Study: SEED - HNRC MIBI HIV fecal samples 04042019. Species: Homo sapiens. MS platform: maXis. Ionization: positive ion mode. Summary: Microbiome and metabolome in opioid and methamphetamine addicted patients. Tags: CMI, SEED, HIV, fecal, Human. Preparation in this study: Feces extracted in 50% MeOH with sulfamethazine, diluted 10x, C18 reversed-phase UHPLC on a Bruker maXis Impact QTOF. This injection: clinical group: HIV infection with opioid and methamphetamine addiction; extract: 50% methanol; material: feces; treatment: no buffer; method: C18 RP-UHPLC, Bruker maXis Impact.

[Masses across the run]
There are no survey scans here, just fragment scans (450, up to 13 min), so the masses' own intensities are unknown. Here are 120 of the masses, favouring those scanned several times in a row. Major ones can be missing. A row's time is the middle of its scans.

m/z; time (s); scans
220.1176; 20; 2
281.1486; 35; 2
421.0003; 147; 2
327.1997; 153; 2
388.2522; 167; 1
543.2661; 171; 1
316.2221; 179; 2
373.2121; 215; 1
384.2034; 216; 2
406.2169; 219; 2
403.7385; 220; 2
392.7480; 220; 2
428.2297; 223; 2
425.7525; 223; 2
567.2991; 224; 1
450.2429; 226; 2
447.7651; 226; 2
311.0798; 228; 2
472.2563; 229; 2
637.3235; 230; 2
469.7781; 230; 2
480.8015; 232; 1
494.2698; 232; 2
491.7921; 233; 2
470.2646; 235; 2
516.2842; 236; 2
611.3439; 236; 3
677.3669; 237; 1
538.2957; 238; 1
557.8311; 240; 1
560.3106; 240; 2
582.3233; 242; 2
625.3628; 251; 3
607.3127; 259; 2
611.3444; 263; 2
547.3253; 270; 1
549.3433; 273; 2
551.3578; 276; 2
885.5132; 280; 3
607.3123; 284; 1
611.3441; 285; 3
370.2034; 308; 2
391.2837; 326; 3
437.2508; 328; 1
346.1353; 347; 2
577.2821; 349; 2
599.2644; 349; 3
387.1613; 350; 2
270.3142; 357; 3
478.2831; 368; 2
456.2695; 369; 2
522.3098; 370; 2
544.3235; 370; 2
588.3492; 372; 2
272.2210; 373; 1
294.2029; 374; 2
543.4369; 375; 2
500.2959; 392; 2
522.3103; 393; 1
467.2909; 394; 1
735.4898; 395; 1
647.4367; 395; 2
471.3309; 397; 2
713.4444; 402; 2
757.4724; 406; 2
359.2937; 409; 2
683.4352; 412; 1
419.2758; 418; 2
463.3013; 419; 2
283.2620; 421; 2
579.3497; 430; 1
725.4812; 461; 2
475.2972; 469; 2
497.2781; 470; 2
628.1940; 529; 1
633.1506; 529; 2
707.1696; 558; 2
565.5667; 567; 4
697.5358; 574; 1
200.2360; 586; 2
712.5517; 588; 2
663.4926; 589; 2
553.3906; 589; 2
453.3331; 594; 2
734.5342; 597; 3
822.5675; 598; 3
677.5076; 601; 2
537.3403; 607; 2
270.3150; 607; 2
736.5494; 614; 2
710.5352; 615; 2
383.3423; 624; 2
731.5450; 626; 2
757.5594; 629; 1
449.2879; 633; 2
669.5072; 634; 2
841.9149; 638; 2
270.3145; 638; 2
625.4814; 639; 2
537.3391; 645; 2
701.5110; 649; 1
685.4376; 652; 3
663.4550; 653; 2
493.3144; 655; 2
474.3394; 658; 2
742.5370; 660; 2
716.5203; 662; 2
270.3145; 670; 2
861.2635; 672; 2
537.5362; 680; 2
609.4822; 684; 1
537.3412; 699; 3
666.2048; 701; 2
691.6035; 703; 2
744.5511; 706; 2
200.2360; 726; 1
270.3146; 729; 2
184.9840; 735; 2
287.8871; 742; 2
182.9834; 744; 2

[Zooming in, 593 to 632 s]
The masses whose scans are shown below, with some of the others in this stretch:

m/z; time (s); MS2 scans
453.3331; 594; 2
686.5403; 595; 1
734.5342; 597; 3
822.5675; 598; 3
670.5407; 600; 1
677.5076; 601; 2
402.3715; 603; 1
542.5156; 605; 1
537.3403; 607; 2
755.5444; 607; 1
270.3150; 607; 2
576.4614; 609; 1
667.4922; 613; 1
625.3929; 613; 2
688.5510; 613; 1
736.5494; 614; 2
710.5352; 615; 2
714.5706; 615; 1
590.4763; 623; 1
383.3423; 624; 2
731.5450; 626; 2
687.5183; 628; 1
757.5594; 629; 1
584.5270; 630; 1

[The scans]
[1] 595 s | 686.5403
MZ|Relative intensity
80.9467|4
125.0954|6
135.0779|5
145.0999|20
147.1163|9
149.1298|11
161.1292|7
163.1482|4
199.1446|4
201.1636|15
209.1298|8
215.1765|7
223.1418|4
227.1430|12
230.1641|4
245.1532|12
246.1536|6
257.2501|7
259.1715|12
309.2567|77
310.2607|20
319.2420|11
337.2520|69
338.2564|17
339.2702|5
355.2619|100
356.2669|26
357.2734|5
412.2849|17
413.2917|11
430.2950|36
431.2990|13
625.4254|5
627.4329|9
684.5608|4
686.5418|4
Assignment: Ion C42H72NO6+, likely [M+H]+ of C42H71NO6; structure open.

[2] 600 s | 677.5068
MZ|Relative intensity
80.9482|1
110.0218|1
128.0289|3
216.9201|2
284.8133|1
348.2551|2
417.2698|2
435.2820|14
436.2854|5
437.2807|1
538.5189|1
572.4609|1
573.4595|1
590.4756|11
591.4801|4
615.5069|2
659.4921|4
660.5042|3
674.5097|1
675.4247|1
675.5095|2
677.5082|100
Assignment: Mass differences fit H2O to 659.4921. Candidate ion formulas, none certain: C39H69N2O7+ 0.16. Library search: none.

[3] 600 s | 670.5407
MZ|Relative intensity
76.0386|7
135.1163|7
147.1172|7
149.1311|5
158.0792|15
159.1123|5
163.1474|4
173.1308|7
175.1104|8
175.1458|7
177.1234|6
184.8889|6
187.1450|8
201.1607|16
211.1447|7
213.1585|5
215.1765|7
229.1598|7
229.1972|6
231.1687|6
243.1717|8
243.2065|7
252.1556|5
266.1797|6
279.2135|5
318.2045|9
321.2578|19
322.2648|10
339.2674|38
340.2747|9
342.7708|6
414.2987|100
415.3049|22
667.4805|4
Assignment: Fragments with one fitting formula: 173.1308 C13H17+, 135.1163 C10H15+, 76.0386 C2H6NO2+. No formula scored well. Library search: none.

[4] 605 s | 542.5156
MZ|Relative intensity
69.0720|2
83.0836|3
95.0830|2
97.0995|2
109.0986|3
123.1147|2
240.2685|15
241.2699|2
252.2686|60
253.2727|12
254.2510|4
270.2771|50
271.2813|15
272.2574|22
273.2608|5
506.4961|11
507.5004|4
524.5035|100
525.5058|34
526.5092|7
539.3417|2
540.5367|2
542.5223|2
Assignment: Tentative composition C33H68NO4+. This scan alone may not settle the call.

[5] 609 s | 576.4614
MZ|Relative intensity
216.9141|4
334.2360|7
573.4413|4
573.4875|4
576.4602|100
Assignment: Tentative composition C35H62NO5+.

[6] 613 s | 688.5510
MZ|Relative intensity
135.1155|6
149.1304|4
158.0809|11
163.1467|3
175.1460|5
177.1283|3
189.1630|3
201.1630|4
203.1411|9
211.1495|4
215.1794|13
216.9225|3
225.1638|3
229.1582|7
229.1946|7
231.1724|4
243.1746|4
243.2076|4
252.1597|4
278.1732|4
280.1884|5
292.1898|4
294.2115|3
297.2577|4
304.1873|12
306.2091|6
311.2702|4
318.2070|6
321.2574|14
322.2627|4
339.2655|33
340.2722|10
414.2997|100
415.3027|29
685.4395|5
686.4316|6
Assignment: Tentative composition C42H74NO6+.

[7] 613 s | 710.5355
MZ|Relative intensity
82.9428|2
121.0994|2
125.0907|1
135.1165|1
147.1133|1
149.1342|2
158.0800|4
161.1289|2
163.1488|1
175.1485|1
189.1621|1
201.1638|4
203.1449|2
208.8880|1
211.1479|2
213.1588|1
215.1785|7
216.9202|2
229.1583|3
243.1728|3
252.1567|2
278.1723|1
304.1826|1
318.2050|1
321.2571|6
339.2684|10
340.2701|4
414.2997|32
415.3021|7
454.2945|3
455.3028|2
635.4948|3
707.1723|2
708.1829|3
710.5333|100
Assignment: Tentative composition C44H72NO6+. This scan alone may not settle the call.

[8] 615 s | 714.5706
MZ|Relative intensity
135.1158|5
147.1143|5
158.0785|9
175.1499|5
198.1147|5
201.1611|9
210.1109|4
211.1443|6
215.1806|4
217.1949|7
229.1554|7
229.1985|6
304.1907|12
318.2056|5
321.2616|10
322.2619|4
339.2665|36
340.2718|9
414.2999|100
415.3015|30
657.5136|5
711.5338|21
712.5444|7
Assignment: Tentative composition C44H76NO6+. This scan alone may not settle the call.

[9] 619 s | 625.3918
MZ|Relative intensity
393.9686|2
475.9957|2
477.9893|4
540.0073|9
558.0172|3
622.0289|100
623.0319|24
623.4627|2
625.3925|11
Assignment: Tentative composition C32H58NaO10+. This ion alone may not settle the call. Some main peaks are unassigned, so the spectrum may be mixed.

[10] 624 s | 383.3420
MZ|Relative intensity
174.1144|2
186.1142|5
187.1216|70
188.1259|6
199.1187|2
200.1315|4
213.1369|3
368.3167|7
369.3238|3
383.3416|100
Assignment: Candidate ion formulas, none certain: C26H43N2+ 0.61. Assuming C26H43N2+: fragments: 369.3238 C25H41N2+, 213.1369 C14H17N2+, 187.1216 C12H15N2+. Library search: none.

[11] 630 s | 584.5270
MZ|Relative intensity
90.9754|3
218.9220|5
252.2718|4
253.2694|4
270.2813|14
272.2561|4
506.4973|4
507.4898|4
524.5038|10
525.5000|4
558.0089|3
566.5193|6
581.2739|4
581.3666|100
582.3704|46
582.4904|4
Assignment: Tentative composition C35H70NO5+. This scan alone may not settle the call. Some main peaks are unassigned, so the spectrum may be mixed.

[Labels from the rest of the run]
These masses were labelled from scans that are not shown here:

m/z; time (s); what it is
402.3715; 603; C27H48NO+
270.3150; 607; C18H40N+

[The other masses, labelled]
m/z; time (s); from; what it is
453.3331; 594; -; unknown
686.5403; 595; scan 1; probably C42H71NO6 [M+H]+
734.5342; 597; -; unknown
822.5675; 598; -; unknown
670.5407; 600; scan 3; unknown
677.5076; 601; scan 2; unknown
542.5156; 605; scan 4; tentatively C33H68NO4+
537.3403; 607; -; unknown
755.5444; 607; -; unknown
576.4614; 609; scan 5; tentatively C35H62NO5+
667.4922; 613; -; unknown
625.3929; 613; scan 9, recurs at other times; tentatively C32H58NaO10+ (the spectrum may be mixed) (perhaps background, or a peak's tail)
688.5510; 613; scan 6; tentatively C42H74NO6+
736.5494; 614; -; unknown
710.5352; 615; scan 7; tentatively C44H72NO6+
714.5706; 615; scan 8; tentatively C44H76NO6+
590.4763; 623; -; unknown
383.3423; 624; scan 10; unknown
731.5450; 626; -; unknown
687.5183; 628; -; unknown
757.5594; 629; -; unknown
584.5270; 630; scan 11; tentatively C35H70NO5+ (the spectrum may be mixed)